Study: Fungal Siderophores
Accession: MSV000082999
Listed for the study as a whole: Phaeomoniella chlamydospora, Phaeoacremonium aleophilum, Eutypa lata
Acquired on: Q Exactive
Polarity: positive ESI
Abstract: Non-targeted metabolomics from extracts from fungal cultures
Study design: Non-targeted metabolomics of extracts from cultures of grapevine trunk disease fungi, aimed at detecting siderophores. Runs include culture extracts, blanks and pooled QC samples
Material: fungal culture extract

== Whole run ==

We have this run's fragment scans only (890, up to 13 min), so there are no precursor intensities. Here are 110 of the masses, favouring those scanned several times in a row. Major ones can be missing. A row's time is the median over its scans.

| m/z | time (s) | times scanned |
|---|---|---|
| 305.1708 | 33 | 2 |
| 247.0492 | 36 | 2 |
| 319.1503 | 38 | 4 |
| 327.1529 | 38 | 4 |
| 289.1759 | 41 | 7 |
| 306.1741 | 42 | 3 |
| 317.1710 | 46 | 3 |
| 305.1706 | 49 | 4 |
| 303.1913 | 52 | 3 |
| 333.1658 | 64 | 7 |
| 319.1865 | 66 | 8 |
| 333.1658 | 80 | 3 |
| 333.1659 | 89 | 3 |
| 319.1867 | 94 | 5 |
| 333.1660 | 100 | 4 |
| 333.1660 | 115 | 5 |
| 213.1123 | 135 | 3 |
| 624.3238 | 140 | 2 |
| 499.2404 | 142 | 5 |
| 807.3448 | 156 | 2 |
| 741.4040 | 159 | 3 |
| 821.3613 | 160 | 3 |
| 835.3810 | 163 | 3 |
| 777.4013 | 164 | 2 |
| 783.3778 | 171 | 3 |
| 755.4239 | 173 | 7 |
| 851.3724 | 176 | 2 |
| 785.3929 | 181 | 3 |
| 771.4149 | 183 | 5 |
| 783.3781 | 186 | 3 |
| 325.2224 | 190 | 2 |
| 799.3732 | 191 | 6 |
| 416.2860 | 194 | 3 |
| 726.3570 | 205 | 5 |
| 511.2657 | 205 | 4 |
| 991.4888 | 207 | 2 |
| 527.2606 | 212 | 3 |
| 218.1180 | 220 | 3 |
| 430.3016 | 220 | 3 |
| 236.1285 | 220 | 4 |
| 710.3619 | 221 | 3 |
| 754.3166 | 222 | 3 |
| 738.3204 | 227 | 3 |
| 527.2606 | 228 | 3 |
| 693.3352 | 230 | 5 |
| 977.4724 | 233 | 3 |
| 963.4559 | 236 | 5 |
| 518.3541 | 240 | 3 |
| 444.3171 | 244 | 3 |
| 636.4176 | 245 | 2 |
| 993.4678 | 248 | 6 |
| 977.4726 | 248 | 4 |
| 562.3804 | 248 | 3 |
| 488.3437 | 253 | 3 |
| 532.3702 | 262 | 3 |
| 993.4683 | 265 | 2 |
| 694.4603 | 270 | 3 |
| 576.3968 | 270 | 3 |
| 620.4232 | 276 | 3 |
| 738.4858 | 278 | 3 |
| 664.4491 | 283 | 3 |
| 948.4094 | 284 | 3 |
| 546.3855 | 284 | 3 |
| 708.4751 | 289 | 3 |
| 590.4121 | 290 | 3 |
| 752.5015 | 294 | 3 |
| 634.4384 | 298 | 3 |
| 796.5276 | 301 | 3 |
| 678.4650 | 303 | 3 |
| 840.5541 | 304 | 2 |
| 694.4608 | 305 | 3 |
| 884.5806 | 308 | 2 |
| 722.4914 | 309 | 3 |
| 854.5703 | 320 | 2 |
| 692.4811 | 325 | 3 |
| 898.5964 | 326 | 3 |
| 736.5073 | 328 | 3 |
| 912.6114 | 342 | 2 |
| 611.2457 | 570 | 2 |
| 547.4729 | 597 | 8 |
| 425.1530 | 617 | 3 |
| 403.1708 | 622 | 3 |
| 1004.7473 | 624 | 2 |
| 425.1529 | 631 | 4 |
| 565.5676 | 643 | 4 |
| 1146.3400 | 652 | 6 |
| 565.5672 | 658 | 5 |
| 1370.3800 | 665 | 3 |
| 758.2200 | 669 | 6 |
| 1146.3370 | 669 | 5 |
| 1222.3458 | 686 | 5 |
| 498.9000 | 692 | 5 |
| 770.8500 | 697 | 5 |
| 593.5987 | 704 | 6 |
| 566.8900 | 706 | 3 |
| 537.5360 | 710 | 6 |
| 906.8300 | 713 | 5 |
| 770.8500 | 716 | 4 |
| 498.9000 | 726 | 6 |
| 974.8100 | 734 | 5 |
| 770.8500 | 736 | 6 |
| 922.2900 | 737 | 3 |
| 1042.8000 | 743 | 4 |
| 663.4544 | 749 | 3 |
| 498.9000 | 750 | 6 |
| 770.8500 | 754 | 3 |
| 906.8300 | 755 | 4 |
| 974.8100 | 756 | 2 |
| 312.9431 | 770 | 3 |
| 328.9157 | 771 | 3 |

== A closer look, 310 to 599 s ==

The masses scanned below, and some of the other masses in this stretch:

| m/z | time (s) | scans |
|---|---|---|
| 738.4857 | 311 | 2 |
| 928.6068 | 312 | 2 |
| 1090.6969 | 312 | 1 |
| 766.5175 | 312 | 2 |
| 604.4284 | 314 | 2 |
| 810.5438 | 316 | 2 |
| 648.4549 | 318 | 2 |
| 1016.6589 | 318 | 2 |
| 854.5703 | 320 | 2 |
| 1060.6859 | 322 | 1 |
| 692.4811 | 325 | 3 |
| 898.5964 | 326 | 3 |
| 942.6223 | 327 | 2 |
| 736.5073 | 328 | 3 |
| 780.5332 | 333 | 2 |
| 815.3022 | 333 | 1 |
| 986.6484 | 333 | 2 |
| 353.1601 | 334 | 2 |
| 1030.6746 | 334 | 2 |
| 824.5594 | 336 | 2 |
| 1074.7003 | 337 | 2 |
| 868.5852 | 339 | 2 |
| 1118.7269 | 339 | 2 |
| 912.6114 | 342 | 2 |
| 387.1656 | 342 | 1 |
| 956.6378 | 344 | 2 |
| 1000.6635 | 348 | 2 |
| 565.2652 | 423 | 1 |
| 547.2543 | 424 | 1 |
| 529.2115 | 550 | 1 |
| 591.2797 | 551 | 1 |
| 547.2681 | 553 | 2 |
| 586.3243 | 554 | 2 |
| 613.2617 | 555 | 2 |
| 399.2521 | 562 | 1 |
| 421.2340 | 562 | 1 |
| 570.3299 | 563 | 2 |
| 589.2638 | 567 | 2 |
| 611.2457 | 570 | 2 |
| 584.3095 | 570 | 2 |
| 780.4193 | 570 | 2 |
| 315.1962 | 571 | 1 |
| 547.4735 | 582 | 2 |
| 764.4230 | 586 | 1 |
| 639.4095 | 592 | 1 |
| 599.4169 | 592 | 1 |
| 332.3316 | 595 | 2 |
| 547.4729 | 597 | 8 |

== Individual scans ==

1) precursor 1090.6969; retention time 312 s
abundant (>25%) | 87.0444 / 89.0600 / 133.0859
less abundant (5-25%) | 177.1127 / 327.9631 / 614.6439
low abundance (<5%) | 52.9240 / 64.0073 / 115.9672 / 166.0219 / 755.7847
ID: By mass alone: 89.0600 C4H9O2+, 87.0444 C4H7O2+. Commonly read as 89.0600 (polyethylene glycol unit), though other structures fit. Formula: undetermined. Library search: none.

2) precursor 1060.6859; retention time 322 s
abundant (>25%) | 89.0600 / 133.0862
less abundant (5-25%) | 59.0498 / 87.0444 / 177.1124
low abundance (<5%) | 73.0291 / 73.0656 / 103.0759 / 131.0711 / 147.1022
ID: Likely formula C48H98O23 ([M+NH4]+, ion C48H102NO23+). Class: Organooxygen compounds.
Assigned peaks:
  59.0498 = C3H7O+
  73.0291 = C3H5O2+
  87.0444 = C4H7O2+
  89.0600 = C4H9O2+
  133.0862 = C6H13O3+
  177.1124 = C8H17O4+

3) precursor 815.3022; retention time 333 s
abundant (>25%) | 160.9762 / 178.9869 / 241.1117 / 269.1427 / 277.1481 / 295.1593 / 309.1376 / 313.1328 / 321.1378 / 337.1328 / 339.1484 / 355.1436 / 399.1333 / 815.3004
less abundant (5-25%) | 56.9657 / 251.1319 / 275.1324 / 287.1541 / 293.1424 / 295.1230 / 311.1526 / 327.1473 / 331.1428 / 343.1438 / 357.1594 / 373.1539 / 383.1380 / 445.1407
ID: Ion formula probably C36H56KO18+. This ion alone may not settle the call. Much of the strong signal is not assigned to this ion.

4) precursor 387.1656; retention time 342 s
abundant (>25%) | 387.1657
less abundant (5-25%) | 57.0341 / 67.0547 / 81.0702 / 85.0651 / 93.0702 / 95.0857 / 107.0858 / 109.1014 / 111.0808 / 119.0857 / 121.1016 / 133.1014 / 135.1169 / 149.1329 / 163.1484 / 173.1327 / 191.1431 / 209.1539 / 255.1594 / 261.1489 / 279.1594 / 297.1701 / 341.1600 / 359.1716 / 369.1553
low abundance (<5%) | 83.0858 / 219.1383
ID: Ion formula probably C18H27O9+.
Assigned peaks:
  57.0341 = C3H5O+
  67.0547 = C5H7+
  81.0702 = C6H9+
  83.0858 = C6H11+
  85.0651 = C5H9O+
  93.0702 = C7H9+
  95.0857 = C7H11+
  107.0858 = C8H11+
  109.1014 = C8H13+
  111.0808 = C7H11O+
  119.0857 = C9H11+
  121.1016 = C9H13+
  133.1014 = C10H13+
  135.1169 = C10H15+
  149.1329 = C11H17+
  163.1484 = C12H19+
  173.1327 = C13H17+
  191.1431 = C13H19O+
  209.1539 = C13H21O2+
  219.1383 = C14H19O2+
  255.1594 = C14H23O4+
  261.1489 = C16H21O3+
  279.1594 = C16H23O4+
  297.1701 = C16H25O5+
  341.1600 = C17H25O7+
  359.1716 = C17H27O8+
  369.1553 = C18H25O8+
  387.1657 = C18H27O9+ (precursor)

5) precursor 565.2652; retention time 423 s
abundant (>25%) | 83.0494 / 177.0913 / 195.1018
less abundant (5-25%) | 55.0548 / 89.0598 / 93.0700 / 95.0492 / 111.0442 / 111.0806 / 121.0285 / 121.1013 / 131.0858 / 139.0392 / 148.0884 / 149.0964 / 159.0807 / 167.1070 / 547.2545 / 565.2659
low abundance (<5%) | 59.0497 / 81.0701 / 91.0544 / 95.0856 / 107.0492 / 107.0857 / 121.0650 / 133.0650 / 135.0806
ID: Ion formula probably C29H41O11+.
Assigned peaks:
  55.0548 = C4H7+
  83.0494 = C5H7O+
  89.0598 = C4H9O2+
  93.0700 = C7H9+
  95.0492 = C6H7O+
  107.0857 = C8H11+
  111.0442 = C6H7O2+
  111.0806 = C7H11O+
  121.0285 = C7H5O2+
  121.1013 = C9H13+
  131.0858 = C10H11+
  139.0392 = C7H7O3+
  149.0964 = C10H13O+
  159.0807 = C11H11O+
  167.1070 = C10H15O2+
  177.0913 = C11H13O2+
  195.1018 = C11H15O3+
  547.2545 = C29H39O10+
  565.2659 = C29H41O11+ (precursor)

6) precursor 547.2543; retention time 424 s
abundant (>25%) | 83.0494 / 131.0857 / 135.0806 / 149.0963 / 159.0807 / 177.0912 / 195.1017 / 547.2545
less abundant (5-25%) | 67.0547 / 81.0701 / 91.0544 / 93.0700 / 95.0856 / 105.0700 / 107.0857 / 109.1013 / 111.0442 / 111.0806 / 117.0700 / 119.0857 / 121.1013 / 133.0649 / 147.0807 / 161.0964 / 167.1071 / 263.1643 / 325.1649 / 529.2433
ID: Ion formula probably C29H39O10+.
Assigned peaks:
  67.0547 = C5H7+
  81.0701 = C6H9+
  83.0494 = C5H7O+
  91.0544 = C7H7+
  93.0700 = C7H9+
  95.0856 = C7H11+
  105.0700 = C8H9+
  107.0857 = C8H11+
  109.1013 = C8H13+
  111.0442 = C6H7O2+
  111.0806 = C7H11O+
  117.0700 = C9H9+
  119.0857 = C9H11+
  121.1013 = C9H13+
  131.0857 = C10H11+
  133.0649 = C9H9O+
  135.0806 = C9H11O+
  147.0807 = C10H11O+
  149.0963 = C10H13O+
  159.0807 = C11H11O+
  161.0964 = C11H13O+
  167.1071 = C10H15O2+
  177.0912 = C11H13O2+
  195.1017 = C11H15O3+
  263.1643 = C16H23O3+
  325.1649 = C17H25O6+
  529.2433 = C29H37O9+
  547.2545 = C29H39O10+ (precursor)

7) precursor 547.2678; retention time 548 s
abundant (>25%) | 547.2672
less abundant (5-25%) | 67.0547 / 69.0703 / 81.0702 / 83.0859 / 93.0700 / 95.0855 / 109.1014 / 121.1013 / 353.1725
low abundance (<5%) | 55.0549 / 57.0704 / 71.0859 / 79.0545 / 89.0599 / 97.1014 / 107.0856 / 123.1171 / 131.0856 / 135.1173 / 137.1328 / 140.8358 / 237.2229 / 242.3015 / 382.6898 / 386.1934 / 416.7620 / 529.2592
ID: Tentative formulas, best first: C33H39O7+, score 0.56. Assuming C33H39O7+: fragments: 529.2592 C33H37O6+, 353.1725 C22H25O4+, 237.2229 C16H29O+, 137.1328 C10H17+, 135.1173 C10H15+, 131.0856 C10H11+, 123.1171 C9H15+, 121.1013 C9H13+, 109.1014 C8H13+, 107.0856 C8H11+, 97.1014 C7H13+, 95.0855 C7H11+, 93.0700 C7H9+, 83.0859 C6H11+, 81.0702 C6H9+, 79.0545 C6H7+, 71.0859 C5H11+, 69.0703 C5H9+, 67.0547 C5H7+, 57.0704 C4H9+, 55.0549 C4H7+. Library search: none.

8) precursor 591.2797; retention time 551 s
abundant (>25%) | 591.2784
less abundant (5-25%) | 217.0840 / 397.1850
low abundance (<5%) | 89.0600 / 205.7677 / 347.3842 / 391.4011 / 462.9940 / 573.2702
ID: Precursor loses H2O to 573.2702. Tentative formulas, best first: C31H43O11+, score 0.71. Top candidate: [M+H]+ of C31H42O11. Assuming C31H43O11+: peaks explained: 573.2702 C31H41O10+, 397.1850 C20H29O8+, 217.0840 C13H13O3+, 89.0600 C4H9O2+. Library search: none.

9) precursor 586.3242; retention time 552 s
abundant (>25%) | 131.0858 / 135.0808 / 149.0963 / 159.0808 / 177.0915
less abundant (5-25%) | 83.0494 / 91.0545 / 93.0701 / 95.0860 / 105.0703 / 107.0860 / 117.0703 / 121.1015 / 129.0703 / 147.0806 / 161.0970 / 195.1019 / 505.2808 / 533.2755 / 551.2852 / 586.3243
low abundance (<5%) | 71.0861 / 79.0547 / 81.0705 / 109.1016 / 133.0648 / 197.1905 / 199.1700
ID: By mass alone: 131.0858 C10H11+, 129.0703 C10H9+, 121.1015 C9H13+, 117.0703 C9H9+, 107.0860 C8H11+, 105.0703 C8H9+, 95.0860 C7H11+, 93.0701 C7H9+, 91.0545 C7H7+. Commonly read as 91.0545 (benzyl or tropylium), though other structures fit. Tentative formulas, best first: C29H48NO11+, score 0.18. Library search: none.

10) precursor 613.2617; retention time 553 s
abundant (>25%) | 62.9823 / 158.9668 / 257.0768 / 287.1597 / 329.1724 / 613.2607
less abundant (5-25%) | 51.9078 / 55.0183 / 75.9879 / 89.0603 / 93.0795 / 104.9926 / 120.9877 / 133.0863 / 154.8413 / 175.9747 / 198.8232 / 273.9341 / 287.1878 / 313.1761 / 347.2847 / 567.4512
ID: By mass alone: 89.0603 C4H9O2+, 55.0183 C3H3O+. Formula: undetermined. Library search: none.

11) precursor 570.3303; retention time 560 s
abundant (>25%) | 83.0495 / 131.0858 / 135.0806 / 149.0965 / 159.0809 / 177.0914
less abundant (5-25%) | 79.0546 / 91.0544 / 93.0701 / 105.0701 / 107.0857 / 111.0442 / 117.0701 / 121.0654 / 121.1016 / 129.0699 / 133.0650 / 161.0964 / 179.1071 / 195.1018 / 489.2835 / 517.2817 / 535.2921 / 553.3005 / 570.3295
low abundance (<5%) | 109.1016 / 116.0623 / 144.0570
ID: By mass alone: 131.0858 C10H11+, 129.0699 C10H9+, 121.1016 C9H13+, 117.0701 C9H9+, 107.0857 C8H11+, 105.0701 C8H9+, 93.0701 C7H9+, 91.0544 C7H7+, 79.0546 C6H7+. Commonly read as 91.0544 (benzyl or tropylium), though other structures fit. Tentative formulas, best first: C29H48NO10+, score 0.14. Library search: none.

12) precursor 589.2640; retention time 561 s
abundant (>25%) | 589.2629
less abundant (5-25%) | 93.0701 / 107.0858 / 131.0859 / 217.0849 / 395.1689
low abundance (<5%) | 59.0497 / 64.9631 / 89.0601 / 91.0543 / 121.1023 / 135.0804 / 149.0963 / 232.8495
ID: By mass alone: 131.0859 C10H11+, 121.1023 C9H13+, 107.0858 C8H11+, 93.0701 C7H9+, 91.0543 C7H7+, 89.0601 C4H9O2+, 59.0497 C3H7O+. Commonly read as 91.0543 (benzyl or tropylium), 89.0601 (polyethylene glycol unit), though other structures fit. Tentative formulas, best first: C31H41O11+, score 0.17. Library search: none.

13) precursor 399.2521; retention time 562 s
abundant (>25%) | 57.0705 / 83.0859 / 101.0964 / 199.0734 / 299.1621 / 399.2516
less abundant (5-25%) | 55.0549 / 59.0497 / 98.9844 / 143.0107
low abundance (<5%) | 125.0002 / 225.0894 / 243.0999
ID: Level 2: Tri(butoxyethyl)phosphate | C18H39O7P | [M+H]+ | CCCCOCCOP(=O)(OCCOCCCC)OCCOCCCC. Class: Organic acids and derivatives / Organic phosphoric acids and derivatives.
Assigned peaks:
  55.0549 = C4H7+
  57.0705 = C4H9+
  59.0497 = C3H7O+
  83.0859 = C6H11+
  98.9844 = H4O4P+
  101.0964 = C6H13O+
  125.0002 = C2H6O4P+
  143.0107 = C2H8O5P+
  225.0894 = C8H18O5P+
  243.0999 = C8H20O6P+
  299.1621 = C12H28O6P+
  399.2516 = C18H40O7P+ (precursor)

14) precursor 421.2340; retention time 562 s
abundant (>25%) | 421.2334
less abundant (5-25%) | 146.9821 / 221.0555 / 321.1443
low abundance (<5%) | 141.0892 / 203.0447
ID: Comes out with scan 13, and together they fit one molecule, C18H39O7P, as [M+H]+ there and [M+Na]+ here. The ion is then C18H39NaO7P+.
Ranked candidates for C18H39O7P [M+Na]+:
  Tri(butoxyethyl)phosphate, CCCCOCCOP(=O)(OCCOCCCC)OCCOCCCC: 17%
  none of these: 83%
Assigned peaks:
  141.0892 = C6H14NaO2+
  146.9821 = C2H5NaO4P+
  321.1443 = C12H27NaO6P+
  421.2334 = C18H39NaO7P+ (precursor)

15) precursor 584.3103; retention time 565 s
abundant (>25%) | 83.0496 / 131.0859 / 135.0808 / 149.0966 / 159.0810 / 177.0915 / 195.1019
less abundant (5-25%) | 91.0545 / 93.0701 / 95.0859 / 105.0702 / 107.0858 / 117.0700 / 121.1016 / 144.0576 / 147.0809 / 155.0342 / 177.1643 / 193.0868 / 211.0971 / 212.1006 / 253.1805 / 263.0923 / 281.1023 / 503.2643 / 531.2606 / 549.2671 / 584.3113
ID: By mass alone: 131.0859 C10H11+, 121.1016 C9H13+, 117.0700 C9H9+, 107.0858 C8H11+, 105.0702 C8H9+, 95.0859 C7H11+, 93.0701 C7H9+, 91.0545 C7H7+. Tentative formulas, best first: C26H50NO11S+, score 0.12. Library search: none.

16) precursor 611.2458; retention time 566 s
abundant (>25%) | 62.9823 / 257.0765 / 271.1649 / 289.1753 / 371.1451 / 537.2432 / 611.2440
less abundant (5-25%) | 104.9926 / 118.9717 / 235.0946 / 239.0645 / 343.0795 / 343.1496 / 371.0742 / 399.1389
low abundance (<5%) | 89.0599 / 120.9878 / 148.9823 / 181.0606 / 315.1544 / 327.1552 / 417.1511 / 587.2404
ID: Ion formula probably C31H40NaO11+.
Assigned peaks:
  257.0765 = C13H14NaO4+
  271.1649 = C16H24NaO2+
  289.1753 = C16H26NaO3+
  343.1496 = C18H24NaO5+
  399.1389 = C20H24NaO7+
  537.2432 = C29H38NaO8+
  611.2440 = C31H40NaO11+ (precursor)

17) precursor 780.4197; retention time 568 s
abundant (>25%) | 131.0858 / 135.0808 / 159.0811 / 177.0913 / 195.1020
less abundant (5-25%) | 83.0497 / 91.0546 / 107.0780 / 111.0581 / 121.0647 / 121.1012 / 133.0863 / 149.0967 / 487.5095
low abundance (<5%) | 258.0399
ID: By mass alone: 131.0858 C10H11+, 121.1012 C9H13+, 91.0546 C7H7+. Formula: undetermined. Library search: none.

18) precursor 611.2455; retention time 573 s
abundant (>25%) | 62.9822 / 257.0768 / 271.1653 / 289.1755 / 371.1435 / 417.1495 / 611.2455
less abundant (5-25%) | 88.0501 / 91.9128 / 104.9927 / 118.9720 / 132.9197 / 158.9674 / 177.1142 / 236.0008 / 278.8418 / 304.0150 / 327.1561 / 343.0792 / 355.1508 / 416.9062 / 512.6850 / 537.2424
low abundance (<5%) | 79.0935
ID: Ion formula probably C31H40NaO11+.
Assigned peaks:
  257.0768 = C13H14NaO4+
  271.1653 = C16H24NaO2+
  289.1755 = C16H26NaO3+
  371.1435 = C19H24NaO6+
  417.1495 = C20H26NaO8+
  537.2424 = C29H38NaO8+
  611.2455 = C31H40NaO11+ (precursor)

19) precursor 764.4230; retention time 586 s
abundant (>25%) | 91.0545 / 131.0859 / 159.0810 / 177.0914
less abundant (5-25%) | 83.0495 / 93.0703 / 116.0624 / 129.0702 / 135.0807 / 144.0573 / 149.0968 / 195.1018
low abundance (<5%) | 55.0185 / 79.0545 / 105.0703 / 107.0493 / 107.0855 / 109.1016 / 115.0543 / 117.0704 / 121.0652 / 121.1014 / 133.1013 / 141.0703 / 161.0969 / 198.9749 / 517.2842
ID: By mass alone: 131.0859 C10H11+, 129.0702 C10H9+, 93.0703 C7H9+, 91.0545 C7H7+. Commonly read as 91.0545 (benzyl or tropylium), though other structures fit. Formula: undetermined. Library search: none.

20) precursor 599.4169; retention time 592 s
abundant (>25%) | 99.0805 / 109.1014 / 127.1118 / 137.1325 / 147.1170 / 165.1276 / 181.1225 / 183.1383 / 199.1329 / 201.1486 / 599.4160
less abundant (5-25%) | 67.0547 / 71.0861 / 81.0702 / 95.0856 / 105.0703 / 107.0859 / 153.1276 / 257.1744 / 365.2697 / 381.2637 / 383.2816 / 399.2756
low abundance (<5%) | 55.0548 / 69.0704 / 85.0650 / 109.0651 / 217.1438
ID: Likely formula C33H58O9 ([M+H]+, ion C33H59O9+).
Assigned peaks:
  67.0547 = C5H7+
  71.0861 = C5H11+
  81.0702 = C6H9+
  95.0856 = C7H11+
  99.0805 = C6H11O+
  105.0703 = C8H9+
  107.0859 = C8H11+
  109.1014 = C8H13+
  127.1118 = C8H15O+
  137.1325 = C10H17+
  147.1170 = C11H15+
  153.1276 = C10H17O+
  165.1276 = C11H17O+
  181.1225 = C11H17O2+
  183.1383 = C11H19O2+
  199.1329 = C11H19O3+
  201.1486 = C11H21O3+
  217.1438 = C11H21O4+
  257.1744 = C14H25O4+
  365.2697 = C22H37O4+
  381.2637 = C22H37O5+
  383.2816 = C22H39O5+
  399.2756 = C22H39O6+
  599.4160 = C33H59O9+ (precursor)

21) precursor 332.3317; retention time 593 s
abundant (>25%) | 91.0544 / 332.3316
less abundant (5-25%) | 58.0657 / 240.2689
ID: Benzyl-dimethyl-tetradecylammonium, CCCCCCCCCCCCCC[N+](C)(C)Cc1ccccc1 or a close isomer (C23H42N, [M]+). Class: Benzene and substituted derivatives.
Assigned peaks:
  58.0657 = C3H8N+
  91.0544 = C7H7+
  240.2689 = C16H34N+
  332.3316 = C23H42N+ (precursor)

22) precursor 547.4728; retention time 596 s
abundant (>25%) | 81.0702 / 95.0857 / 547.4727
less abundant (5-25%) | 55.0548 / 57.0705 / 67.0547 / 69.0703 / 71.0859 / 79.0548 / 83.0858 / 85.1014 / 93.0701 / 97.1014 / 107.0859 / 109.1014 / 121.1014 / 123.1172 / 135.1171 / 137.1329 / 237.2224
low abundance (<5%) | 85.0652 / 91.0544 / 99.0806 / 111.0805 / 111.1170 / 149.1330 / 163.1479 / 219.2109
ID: Likely formula C35H64O5 ([M+H-H2O]+, ion C35H63O4+). Class: Glycerolipids.
Assigned peaks:
  55.0548 = C4H7+
  57.0705 = C4H9+
  67.0547 = C5H7+
  69.0703 = C5H9+
  71.0859 = C5H11+
  79.0548 = C6H7+
  81.0702 = C6H9+
  83.0858 = C6H11+
  85.0652 = C5H9O+
  85.1014 = C6H13+
  93.0701 = C7H9+
  95.0857 = C7H11+
  97.1014 = C7H13+
  107.0859 = C8H11+
  109.1014 = C8H13+
  111.1170 = C8H15+
  121.1014 = C9H13+
  123.1172 = C9H15+
  135.1171 = C10H15+
  137.1329 = C10H17+
  149.1330 = C11H17+
  219.2109 = C16H27+
  237.2224 = C16H29O+
  547.4727 = C35H63O4+ (precursor)

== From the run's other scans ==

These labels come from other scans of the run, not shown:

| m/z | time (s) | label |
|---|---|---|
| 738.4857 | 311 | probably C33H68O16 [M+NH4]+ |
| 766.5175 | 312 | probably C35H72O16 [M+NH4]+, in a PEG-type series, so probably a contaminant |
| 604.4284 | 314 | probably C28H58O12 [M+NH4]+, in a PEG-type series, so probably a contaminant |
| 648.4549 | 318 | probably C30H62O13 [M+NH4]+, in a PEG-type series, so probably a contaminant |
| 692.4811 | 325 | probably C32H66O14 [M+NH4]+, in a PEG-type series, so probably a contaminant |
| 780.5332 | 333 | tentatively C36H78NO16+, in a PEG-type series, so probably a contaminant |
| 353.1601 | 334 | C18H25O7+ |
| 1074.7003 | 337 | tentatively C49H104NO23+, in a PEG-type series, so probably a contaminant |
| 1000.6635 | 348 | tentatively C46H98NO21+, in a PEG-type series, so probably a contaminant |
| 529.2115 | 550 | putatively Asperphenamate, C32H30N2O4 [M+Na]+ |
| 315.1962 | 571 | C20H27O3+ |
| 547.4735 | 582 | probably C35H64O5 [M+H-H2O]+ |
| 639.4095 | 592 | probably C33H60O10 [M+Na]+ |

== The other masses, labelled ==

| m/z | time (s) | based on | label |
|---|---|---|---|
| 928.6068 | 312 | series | likely an ethoxylated polymer, in a series with steps of C2H4O |
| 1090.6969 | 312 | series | likely an ethoxylated polymer, in a series with steps of C2H4O |
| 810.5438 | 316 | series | likely an ethoxylated polymer, in a series with steps of C2H4O |
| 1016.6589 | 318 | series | likely an ethoxylated polymer, in a series with steps of C2H4O |
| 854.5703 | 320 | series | likely an ethoxylated polymer, in a series with steps of C2H4O |
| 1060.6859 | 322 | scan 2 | probably C48H98O23 [M+NH4]+, in a PEG-type series, so probably a contaminant |
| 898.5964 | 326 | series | likely an ethoxylated polymer, in a series with steps of C2H4O |
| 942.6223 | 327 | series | likely an ethoxylated polymer, in a series with steps of C2H4O |
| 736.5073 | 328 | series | likely an ethoxylated polymer, in a series with steps of C2H4O |
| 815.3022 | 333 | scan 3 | tentatively C36H56KO18+ (the spectrum may be mixed) |
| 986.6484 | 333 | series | likely an ethoxylated polymer, in a series with steps of C2H4O |
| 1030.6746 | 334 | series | likely an ethoxylated polymer, in a series with steps of C2H4O |
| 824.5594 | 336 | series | likely an ethoxylated polymer, in a series with steps of C2H4O |
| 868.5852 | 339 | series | likely an ethoxylated polymer, in a series with steps of C2H4O |
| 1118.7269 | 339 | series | likely an ethoxylated polymer, in a series with steps of C2H4O |
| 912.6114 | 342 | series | likely an ethoxylated polymer, in a series with steps of C2H4O |
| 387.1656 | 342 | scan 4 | tentatively C18H27O9+ |
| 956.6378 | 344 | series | likely an ethoxylated polymer, in a series with steps of C2H4O |
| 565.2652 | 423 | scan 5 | tentatively C29H41O11+ |
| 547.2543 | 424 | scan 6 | tentatively C29H39O10+ |
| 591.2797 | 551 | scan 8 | unknown |
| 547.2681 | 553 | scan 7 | unknown |
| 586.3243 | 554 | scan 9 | unknown |
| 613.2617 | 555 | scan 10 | unknown |
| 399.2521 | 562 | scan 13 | putatively Tri(butoxyethyl)phosphate, C18H39O7P [M+H]+, usually a lab contaminant |
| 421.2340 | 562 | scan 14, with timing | probably [M+Na]+ of the molecule that gives 399.2521 (putatively Tri(butoxyethyl)phosphate), usually a lab contaminant |
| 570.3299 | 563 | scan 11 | unknown |
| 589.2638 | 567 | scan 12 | unknown |
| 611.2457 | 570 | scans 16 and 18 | tentatively C31H40NaO11+ |
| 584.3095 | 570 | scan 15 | unknown |
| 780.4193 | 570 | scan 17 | unknown |
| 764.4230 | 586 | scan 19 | unknown |
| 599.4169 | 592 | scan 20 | probably C33H58O9 [M+H]+ |
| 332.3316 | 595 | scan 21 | Benzyl-dimethyl-tetradecylammonium or an isomer, C23H42N [M]+, usually a lab contaminant |
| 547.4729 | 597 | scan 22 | probably C35H64O5 [M+H-H2O]+ |

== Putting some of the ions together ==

- At 562 s, 2 masses probably come from one molecule, putatively Tri(butoxyethyl)phosphate (C18H39O7P), usually a lab contaminant: 399.2521 [M+H]+ and 421.2340 [M+Na]+.